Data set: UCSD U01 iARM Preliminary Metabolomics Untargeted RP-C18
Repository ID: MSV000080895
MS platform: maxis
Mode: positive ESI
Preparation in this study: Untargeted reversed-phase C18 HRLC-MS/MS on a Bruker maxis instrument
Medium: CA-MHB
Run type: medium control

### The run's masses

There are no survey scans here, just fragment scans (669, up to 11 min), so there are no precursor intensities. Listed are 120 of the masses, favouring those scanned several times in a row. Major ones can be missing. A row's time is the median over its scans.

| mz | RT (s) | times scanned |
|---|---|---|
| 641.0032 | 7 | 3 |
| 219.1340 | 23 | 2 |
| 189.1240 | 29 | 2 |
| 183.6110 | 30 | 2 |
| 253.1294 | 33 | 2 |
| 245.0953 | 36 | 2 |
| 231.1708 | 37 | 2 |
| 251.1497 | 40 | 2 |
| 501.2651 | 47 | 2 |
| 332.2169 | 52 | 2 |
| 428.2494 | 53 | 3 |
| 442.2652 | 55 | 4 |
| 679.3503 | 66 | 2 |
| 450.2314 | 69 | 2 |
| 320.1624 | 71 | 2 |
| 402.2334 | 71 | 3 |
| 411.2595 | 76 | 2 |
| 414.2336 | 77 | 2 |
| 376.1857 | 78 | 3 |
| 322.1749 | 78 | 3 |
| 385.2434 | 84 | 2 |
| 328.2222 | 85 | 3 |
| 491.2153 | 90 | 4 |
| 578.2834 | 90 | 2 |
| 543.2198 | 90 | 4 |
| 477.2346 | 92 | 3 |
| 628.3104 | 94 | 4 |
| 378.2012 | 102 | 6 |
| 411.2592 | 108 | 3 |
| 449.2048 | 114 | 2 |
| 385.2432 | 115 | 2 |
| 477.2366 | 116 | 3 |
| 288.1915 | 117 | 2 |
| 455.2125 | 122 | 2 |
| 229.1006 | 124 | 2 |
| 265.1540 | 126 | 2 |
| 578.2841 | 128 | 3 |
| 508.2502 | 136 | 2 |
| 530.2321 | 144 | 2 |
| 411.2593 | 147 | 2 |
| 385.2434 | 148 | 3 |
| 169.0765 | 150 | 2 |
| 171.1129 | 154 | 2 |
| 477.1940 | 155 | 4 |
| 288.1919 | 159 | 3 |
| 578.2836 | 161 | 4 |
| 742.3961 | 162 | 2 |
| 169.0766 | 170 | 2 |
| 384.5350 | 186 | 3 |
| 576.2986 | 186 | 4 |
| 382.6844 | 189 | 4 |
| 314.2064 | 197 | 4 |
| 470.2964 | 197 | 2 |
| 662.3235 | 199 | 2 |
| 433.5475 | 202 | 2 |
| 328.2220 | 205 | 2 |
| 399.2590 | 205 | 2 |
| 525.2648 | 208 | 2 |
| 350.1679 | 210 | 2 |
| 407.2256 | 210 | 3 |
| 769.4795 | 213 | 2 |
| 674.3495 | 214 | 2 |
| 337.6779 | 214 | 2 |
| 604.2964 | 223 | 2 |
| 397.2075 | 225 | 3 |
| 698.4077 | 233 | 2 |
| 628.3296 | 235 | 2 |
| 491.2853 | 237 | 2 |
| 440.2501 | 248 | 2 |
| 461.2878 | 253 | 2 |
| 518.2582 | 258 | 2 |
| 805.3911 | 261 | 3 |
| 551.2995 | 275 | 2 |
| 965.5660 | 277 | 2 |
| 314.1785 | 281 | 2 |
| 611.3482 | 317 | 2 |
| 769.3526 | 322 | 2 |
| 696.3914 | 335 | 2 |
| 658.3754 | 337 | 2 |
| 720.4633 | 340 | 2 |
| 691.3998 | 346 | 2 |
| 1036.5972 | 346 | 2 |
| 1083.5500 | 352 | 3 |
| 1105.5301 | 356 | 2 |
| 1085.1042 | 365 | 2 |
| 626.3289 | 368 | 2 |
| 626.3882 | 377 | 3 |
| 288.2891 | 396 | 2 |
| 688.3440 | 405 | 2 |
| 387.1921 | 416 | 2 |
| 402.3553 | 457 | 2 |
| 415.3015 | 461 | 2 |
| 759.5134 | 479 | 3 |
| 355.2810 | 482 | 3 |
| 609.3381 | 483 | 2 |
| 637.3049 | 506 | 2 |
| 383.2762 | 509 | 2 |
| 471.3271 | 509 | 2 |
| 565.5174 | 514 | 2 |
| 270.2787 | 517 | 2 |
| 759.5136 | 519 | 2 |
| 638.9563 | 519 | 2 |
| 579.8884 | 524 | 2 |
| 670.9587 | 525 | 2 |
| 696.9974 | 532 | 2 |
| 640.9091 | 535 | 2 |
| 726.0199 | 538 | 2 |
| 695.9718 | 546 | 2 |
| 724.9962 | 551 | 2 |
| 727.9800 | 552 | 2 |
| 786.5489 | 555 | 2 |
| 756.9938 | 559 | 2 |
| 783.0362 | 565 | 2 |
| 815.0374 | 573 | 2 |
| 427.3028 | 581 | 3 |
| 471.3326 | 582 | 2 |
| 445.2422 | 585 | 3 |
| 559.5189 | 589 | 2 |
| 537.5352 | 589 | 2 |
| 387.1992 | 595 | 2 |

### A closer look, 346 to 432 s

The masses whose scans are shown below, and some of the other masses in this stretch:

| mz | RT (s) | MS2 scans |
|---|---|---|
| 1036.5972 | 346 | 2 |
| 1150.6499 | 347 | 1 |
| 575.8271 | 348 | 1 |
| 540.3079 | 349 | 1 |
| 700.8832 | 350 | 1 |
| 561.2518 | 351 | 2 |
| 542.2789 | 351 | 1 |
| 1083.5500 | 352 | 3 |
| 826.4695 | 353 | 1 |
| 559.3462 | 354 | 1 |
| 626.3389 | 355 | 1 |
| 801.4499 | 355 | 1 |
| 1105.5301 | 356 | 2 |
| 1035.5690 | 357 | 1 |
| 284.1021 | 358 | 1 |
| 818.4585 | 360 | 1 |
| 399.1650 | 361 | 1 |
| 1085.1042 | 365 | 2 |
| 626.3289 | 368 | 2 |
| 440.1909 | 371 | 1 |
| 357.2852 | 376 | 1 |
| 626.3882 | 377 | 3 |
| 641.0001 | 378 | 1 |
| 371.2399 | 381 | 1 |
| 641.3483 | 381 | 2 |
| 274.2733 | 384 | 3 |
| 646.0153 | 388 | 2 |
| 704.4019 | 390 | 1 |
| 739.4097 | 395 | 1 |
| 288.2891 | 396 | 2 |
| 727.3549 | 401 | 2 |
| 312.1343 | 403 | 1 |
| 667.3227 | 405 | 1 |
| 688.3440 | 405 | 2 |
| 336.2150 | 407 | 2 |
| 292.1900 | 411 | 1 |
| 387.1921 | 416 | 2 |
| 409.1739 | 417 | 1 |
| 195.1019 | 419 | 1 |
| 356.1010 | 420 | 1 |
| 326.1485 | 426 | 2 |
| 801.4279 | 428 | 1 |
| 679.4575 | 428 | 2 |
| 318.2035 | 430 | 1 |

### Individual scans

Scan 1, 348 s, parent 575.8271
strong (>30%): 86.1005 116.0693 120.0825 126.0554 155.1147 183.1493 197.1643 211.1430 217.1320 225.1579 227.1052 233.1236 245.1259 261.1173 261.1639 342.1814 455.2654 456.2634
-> Small ions: 116.0693 C5H10NO2+.

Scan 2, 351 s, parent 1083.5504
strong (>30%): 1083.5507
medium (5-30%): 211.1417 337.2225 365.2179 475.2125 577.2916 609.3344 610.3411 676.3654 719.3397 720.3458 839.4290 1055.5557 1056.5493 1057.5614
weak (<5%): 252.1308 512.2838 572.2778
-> Neutral losses: HCN to 1056.5493, CO to 1055.5557.

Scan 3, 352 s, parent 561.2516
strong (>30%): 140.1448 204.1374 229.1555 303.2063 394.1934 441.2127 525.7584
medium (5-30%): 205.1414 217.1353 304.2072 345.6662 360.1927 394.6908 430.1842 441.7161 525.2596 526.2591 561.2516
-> Formula only (level 4): ion C33H35F2N2O4+; adduct uncertain.
Assigned peaks:
  140.1448: C9H18N+
  204.1374: C13H18NO+
  229.1555: C11H21N2O3+
  561.2516: C33H35F2N2O4+ precursor

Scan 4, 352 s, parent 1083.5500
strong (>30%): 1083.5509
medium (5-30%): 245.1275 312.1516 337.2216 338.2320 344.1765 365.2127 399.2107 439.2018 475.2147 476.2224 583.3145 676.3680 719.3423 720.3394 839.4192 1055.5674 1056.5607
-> Neutral losses: CO to 1055.5674.

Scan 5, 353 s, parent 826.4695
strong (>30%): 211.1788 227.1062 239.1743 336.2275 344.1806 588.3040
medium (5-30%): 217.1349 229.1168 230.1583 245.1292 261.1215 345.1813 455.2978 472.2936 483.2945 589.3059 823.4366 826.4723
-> Ion C42H64N7O10+, likely [M+H]+ of C42H63N7O10; structure open. This scan alone may not settle the call.
Assigned peaks:
  217.1349: C13H17N2O+
  245.1292: C14H17N2O2+
  826.4723: C42H64N7O10+ precursor

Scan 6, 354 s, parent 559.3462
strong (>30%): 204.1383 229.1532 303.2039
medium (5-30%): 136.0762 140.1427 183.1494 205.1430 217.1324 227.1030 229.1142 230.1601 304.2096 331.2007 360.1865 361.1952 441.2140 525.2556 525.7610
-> Small ions: 140.1427 C9H18N+.

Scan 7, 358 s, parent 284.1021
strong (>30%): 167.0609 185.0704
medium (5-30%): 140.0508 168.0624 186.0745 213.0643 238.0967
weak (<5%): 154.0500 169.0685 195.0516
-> [M+H]+ of C15H13N3O3; best candidate, uncertain: 2-(9H-pyrido[3,4-b]indole-3-carbonylamino)propanoic acid, CC(NC(=O)c1cc2c(cn1)[nH]c1ccccc12)C(=O)O.
Possible structures for C15H13N3O3 [M+H]+ (probability):
  2-(9H-pyrido[3,4-b]indole-3-carbonylamino)propanoic acid, CC(NC(=O)c1cc2c(cn1)[nH]c1ccccc12)C(=O)O (0.50)
  CC(NC(=O)c1nccc2c1[nH]c1ccccc12)C(=O)O (in silico) (0.08)
  other (0.42)
Assigned peaks:
  140.0508: C10H6N+
  167.0609: C11H7N2+
  185.0704: C11H9N2O+ loss of C4H5NO2
  213.0643: C12H9N2O2+ loss of C3H5NO
  238.0967: C14H12N3O+ loss of CH2O2

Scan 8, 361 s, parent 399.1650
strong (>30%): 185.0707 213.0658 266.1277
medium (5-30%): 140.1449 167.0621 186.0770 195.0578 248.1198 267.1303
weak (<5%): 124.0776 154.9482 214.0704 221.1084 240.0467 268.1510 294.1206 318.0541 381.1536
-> Ion C20H23N4O5+, likely [M+H]+ of C20H22N4O5; structure open.
Possible structures for C20H22N4O5 [M+H]+ (probability):
  CC(C)C(NC(=O)c1cc2c(cn1)[nH]c1ccccc12)C(=O)NC(CO)C(=O)O (in silico) (0.20)
  other (0.80)
Assigned peaks:
  167.0621: C11H7N2+
  185.0707: C11H9N2O+
  186.0770: C8H12NO4+
  195.0578: C12H7N2O+
  213.0658: C12H9N2O2+
  221.1084: C15H13N2+
  248.1198: C16H14N3+
  266.1277: C16H16N3O+

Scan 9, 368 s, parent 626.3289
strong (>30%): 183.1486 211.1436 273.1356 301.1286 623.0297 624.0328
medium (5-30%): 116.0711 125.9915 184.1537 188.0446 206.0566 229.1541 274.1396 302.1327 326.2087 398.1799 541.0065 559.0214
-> Ion C31H44N7O7+, likely [M+H]+ of C31H43N7O7; structure open.
Assigned peaks:
  116.0711: C5H10NO2+
  206.0566: C9H8N3O3+
  229.1541: C11H21N2O3+

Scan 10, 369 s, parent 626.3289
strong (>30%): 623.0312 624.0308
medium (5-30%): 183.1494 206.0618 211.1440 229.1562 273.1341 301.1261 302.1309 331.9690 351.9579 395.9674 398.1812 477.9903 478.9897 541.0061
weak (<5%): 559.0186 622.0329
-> Ion C31H44N7O7+, likely [M+H]+ of C31H43N7O7; structure open. Some main peaks are unassigned, so the spectrum may be mixed.

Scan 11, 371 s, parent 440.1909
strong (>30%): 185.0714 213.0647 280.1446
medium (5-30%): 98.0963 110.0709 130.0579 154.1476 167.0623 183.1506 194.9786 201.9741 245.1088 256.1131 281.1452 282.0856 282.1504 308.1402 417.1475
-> Small ions: 98.0963 C6H12N+.

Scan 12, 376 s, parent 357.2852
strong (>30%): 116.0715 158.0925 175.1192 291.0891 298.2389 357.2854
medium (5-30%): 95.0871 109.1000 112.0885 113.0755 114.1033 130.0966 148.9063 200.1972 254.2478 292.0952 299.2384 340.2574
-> C18H36N4O3, [M+H]+: Arg-C12:0 or an isomer (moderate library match). C(CCCC)CCCCCCC(=O)NC(CCCN=C(N)N)C(=O)O Chain, branch and double-bond positions are not determined.
Assigned peaks:
  95.0871: C7H11+
  109.1000: C8H13+
  114.1033: C5H12N3+
  116.0715: C5H10NO2+
  130.0966: C5H12N3O+
  158.0925: C6H12N3O2+
  175.1192: C6H15N4O2+
  254.2478: C16H32NO+
  298.2389: C17H32NO3+ loss of CH5N3
  340.2574: C18H34N3O3+ loss of NH3
  357.2854: C18H37N4O3+ precursor

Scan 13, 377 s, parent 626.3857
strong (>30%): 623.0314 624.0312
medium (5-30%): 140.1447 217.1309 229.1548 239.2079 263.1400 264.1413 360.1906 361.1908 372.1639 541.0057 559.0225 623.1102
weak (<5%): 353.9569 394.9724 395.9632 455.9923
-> Best ion formula, uncertain: C34H52N5O6+. Some main peaks are unassigned, so the spectrum may be mixed.

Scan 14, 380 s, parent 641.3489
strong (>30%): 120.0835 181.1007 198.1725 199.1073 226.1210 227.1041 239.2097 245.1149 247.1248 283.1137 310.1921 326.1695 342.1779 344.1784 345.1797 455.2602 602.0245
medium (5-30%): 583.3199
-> No confident match or formula.

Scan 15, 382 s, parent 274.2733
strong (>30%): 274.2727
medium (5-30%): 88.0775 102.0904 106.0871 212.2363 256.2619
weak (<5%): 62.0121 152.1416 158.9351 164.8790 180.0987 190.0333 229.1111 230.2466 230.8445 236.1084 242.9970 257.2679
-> The ion is C16H36NO2+.
Possible structures (probability):
  Lauryldiethanolamine, CCCCCCCCCCCCN(CCO)CCO as [M+H]+ (0.26)
  Palmitic acid, CCCCCCCCCCCCCCCC(=O)O as [M+NH4]+ (0.20)
  other (0.54)
Assigned peaks:
  88.0775: C4H10NO+
  102.0904: C5H12NO+
  106.0871: C4H12NO2+
  212.2363: C14H30N+ loss of C2H6O2
  230.2466: C14H32NO+ loss of C2H4O
  256.2619: C16H34NO+ loss of H2O
  274.2727: C16H36NO2+ precursor

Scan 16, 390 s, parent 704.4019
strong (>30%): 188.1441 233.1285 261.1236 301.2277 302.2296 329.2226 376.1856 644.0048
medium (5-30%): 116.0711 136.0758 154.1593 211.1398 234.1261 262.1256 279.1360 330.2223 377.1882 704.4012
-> Ion C39H54N5O7+, likely [M+H]+ of C39H53N5O7; structure open. Likely class: Carboxylic acids and derivatives.
Assigned peaks:
  116.0711: C5H10NO2+
  136.0758: C8H10NO+
  154.1593: C10H20N+
  188.1441: C13H18N+
  211.1398: C6H19N4O4+
  233.1285: C13H17N2O2+
  261.1236: C14H17N2O3+
  704.4012: C39H54N5O7+ precursor

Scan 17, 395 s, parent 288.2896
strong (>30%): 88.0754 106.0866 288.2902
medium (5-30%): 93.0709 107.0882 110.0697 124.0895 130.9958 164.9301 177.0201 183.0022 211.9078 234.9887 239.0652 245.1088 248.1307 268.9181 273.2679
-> Best ion formula, uncertain: C17H38NO2+.

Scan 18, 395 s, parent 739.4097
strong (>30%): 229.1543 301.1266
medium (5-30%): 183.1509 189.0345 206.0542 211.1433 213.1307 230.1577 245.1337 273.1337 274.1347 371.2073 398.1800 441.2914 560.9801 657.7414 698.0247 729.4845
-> Best ion formula, uncertain: C37H55N8O8+.
Assigned peaks:
  183.1509: C10H19N2O+

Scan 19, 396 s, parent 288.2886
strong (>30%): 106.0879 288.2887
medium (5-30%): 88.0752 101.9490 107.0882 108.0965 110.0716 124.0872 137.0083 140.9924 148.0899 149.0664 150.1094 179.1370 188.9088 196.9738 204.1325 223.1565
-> Best ion formula, uncertain: C17H38NO2+. This scan alone may not settle the call.

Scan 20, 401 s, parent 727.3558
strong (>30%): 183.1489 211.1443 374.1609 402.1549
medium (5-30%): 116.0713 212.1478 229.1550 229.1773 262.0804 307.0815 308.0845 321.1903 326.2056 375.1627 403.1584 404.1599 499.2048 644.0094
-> Small ions: 116.0713 C5H10NO2+.

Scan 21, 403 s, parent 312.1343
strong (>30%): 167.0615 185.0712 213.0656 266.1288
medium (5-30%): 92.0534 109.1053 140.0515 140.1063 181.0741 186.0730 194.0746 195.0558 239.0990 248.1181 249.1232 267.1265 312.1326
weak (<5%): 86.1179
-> [M+H]+ of C17H17N3O3; best candidate, uncertain: CC(C)C(NC(=O)c1cc2c(cn1)[nH]c1ccccc12)C(=O)O.
Possible structures for C17H17N3O3 [M+H]+ (probability):
  CC(C)C(NC(=O)c1cc2c(cn1)[nH]c1ccccc12)C(=O)O (0.55)
  CC(C)C(NC(=O)c1nccc2c1[nH]c1ccccc12)C(=O)O (in silico) (0.05)
  other (0.40)
Assigned peaks:
  140.0515: C10H6N+
  167.0615: C11H7N2+
  185.0712: C11H9N2O+
  195.0558: C12H7N2O+
  213.0656: C12H9N2O2+ loss of C5H9NO
  248.1181: C16H14N3+ loss of CH2O2 + H2O
  266.1288: C16H16N3O+ loss of CH2O2
  312.1326: C17H18N3O3+ precursor

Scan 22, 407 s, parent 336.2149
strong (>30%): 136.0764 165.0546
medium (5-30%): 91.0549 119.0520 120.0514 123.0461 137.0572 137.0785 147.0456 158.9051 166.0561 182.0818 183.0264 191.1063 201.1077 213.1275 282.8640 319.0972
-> Likely C10:0 N-Acyl Tyrosine, CCCCCCCCCC(=O)NC(Cc1ccc(O)cc1)C(=O)O (C19H29NO4, [M+H]+). Likely class: Carboxylic acids and derivatives.
Possible structures for C19H29NO4 [M+H]+ (probability):
  C10:0 N-Acyl Tyrosine, CCCCCCCCCC(=O)NC(Cc1ccc(O)cc1)C(=O)O (0.82)
  other (0.18)
Assigned peaks:
  91.0549: C7H7+ benzyl/tropylium
  123.0461: C7H7O2+
  136.0764: C8H10NO+ tyrosine immonium
  147.0456: C9H7O2+
  165.0546: C9H9O3+ from *C(Cc1ccc(O)cc1)C(=O)O
  182.0818: C9H12NO3+ from *NC(Cc1ccc(O)cc1)C(=O)O
  191.1063: C12H15O2+

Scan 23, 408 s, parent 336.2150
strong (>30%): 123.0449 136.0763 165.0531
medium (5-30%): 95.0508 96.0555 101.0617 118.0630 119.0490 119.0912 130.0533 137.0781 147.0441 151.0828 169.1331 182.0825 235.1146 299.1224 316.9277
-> Likely C10:0 N-Acyl Tyrosine, CCCCCCCCCC(=O)NC(Cc1ccc(O)cc1)C(=O)O or a close isomer (C19H29NO4, [M+H]+). Likely class: Carboxylic acids and derivatives.
Possible structures for C19H29NO4 [M+H]+ (probability):
  C10:0 N-Acyl Tyrosine, CCCCCCCCCC(=O)NC(Cc1ccc(O)cc1)C(=O)O (0.33)
  other (0.67)
Assigned peaks:
  95.0508: C6H7O+
  101.0617: C5H9O2+
  119.0490: C8H7O+
  123.0449: C7H7O2+
  136.0763: C8H10NO+
  147.0441: C9H7O2+
  182.0825: C9H12NO3+

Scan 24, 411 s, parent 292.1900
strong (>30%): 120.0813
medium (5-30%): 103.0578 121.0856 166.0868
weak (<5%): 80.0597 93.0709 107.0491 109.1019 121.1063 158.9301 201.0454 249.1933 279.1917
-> [M+H]+ of C17H25NO3; a weak lead is Phe-C8:0, CCCCCCCC(=O)NC(Cc1ccccc1)C(=O)O or something close to it. This scan alone may not settle the call.
Possible structures for C17H25NO3 [M+H]+ (probability):
  Phe-C8:0, CCCCCCCC(=O)NC(Cc1ccccc1)C(=O)O (0.32)
  2-(5,5-dimethylhexanoylamino)-3-phenylpropanoic acid, CC(C)(C)CCCC(=O)NC(Cc1ccccc1)C(=O)O (0.04)
  other (0.64)
Assigned peaks:
  120.0813: C8H10N+
  166.0868: C9H12NO2+

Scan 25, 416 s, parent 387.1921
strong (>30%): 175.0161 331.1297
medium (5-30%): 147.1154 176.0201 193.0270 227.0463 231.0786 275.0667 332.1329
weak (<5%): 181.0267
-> Best ion formula, uncertain: C19H32O6P+.
Possible structures for C19H31O6P [M+H]+ (probability):
  CC(C)(C)c1ccc(OP2(=O)OCC(CO)(CO)CO2)c(C(C)(C)C)c1 (in silico) (0.18)
  other (0.82)
Assigned peaks:
  175.0161: C6H8O4P+
  227.0463: C10H12O4P+
  231.0786: C10H16O4P+
  275.0667: C11H16O6P+
  331.1297: C15H24O6P+ loss of C4H8

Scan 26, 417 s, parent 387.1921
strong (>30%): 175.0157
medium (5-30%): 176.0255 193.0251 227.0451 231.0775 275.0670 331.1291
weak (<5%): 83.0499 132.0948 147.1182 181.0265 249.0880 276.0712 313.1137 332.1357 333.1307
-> Best ion formula, uncertain: C19H32O6P+.
Possible structures for C19H31O6P [M+H]+ (probability):
  CC(C)(C)c1ccc(OP2(=O)OCC(CO)(CO)CO2)c(C(C)(C)C)c1 (in silico) (0.18)
  other (0.82)
Assigned peaks:
  175.0157: C6H8O4P+
  193.0251: C6H10O5P+
  227.0451: C10H12O4P+
  231.0775: C10H16O4P+
  275.0670: C11H16O6P+
  331.1291: C15H24O6P+ loss of C4H8

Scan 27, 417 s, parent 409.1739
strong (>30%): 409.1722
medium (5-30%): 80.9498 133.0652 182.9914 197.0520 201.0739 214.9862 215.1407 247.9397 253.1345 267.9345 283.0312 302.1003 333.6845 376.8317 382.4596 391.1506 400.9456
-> Best ion formula, uncertain: C21H26N2NaO5+. This ion alone may not settle the call.

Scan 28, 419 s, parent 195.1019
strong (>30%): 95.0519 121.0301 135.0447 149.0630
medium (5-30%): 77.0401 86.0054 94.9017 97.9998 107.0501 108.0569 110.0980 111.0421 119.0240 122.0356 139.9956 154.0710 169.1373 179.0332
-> Best ion formula, uncertain: C11H15O3+.

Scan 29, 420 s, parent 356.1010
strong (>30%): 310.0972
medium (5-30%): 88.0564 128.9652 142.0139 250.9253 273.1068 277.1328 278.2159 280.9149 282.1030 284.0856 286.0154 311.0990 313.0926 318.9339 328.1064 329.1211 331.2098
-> Neutral losses: CO to 328.1064, CH2O2 to 310.0972, C2H2O3 to 282.1030. Small ions: 142.0139 C5H4NO4+.

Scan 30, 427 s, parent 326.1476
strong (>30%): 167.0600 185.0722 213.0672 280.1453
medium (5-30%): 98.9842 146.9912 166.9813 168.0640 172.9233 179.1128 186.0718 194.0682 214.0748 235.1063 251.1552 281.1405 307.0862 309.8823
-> Best ion formula, uncertain: C18H20N3O3+.
Assigned peaks:
  167.0600: C11H7N2+
  185.0722: C11H9N2O+
  213.0672: C12H9N2O2+
  235.1063: C12H15N2O3+ loss of C6H5N
  251.1552: C17H19N2+ loss of CHNO3
  280.1453: C17H18N3O+ loss of CH2O2

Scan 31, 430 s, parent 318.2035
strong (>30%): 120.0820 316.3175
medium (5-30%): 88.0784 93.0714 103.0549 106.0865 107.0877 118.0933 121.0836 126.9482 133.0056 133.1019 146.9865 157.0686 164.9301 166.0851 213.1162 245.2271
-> Best ion formula, uncertain: C19H28NO3+. Likely class: Carboxylic acids and derivatives.
Assigned peaks:
  93.0714: C7H9+
  103.0549: C8H7+
  106.0865: C4H12NO2+
  107.0877: C8H11+
  120.0820: C8H10N+
  133.1019: C10H13+
  166.0851: C9H12NO2+

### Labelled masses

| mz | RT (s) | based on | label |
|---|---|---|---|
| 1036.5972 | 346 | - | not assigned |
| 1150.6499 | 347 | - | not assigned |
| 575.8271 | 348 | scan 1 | not assigned |
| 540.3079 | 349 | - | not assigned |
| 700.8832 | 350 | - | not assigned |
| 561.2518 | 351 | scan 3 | C33H35F2N2O4+ |
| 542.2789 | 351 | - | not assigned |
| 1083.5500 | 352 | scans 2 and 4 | not assigned |
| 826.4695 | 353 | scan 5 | probably C42H63N7O10 [M+H]+ |
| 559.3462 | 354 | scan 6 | not assigned |
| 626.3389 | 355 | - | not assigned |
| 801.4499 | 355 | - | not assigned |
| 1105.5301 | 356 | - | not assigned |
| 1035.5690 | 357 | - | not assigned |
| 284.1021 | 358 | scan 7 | tentatively 2-(9H-pyrido[3,4-b]indole-3-carbonylamino)propanoic acid, C15H13N3O3 [M+H]+ |
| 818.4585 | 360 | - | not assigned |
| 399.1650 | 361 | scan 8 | probably C20H22N4O5 [M+H]+ |
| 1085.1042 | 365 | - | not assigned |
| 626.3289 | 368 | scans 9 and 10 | probably C31H43N7O7 [M+H]+ |
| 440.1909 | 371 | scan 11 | not assigned |
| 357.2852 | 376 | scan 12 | tentatively Arg-C12:0 or an isomer, C18H36N4O3 [M+H]+ |
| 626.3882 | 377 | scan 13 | tentatively C34H52N5O6+ (the spectrum may be mixed) |
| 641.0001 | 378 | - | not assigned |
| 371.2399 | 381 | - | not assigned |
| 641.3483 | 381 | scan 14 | not assigned |
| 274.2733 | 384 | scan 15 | C16H36NO2+ |
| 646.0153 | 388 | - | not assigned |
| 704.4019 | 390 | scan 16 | probably C39H53N5O7 [M+H]+ |
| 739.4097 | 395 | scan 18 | tentatively C37H55N8O8+ |
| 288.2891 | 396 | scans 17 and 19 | tentatively C17H38NO2+ |
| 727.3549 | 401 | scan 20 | not assigned |
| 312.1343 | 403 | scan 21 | tentatively CC(C)C(NC(=O)c1cc2c(cn1)[nH]c1ccccc12)C(=O)O, C17H17N3O3 [M+H]+ |
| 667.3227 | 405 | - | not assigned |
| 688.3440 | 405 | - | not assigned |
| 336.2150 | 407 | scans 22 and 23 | likely C10:0 N-Acyl Tyrosine, C19H29NO4 [M+H]+ |
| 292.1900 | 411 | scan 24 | tentatively Phe-C8:0 or an isomer, C17H25NO3 [M+H]+ |
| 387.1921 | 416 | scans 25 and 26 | tentatively C19H32O6P+ |
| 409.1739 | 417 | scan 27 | tentatively C21H26N2NaO5+ |
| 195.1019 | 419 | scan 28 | tentatively C11H15O3+ |
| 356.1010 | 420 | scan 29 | not assigned |
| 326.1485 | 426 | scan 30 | tentatively C18H20N3O3+ |
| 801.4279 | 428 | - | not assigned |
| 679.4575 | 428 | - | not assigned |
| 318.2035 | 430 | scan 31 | tentatively C19H28NO3+ |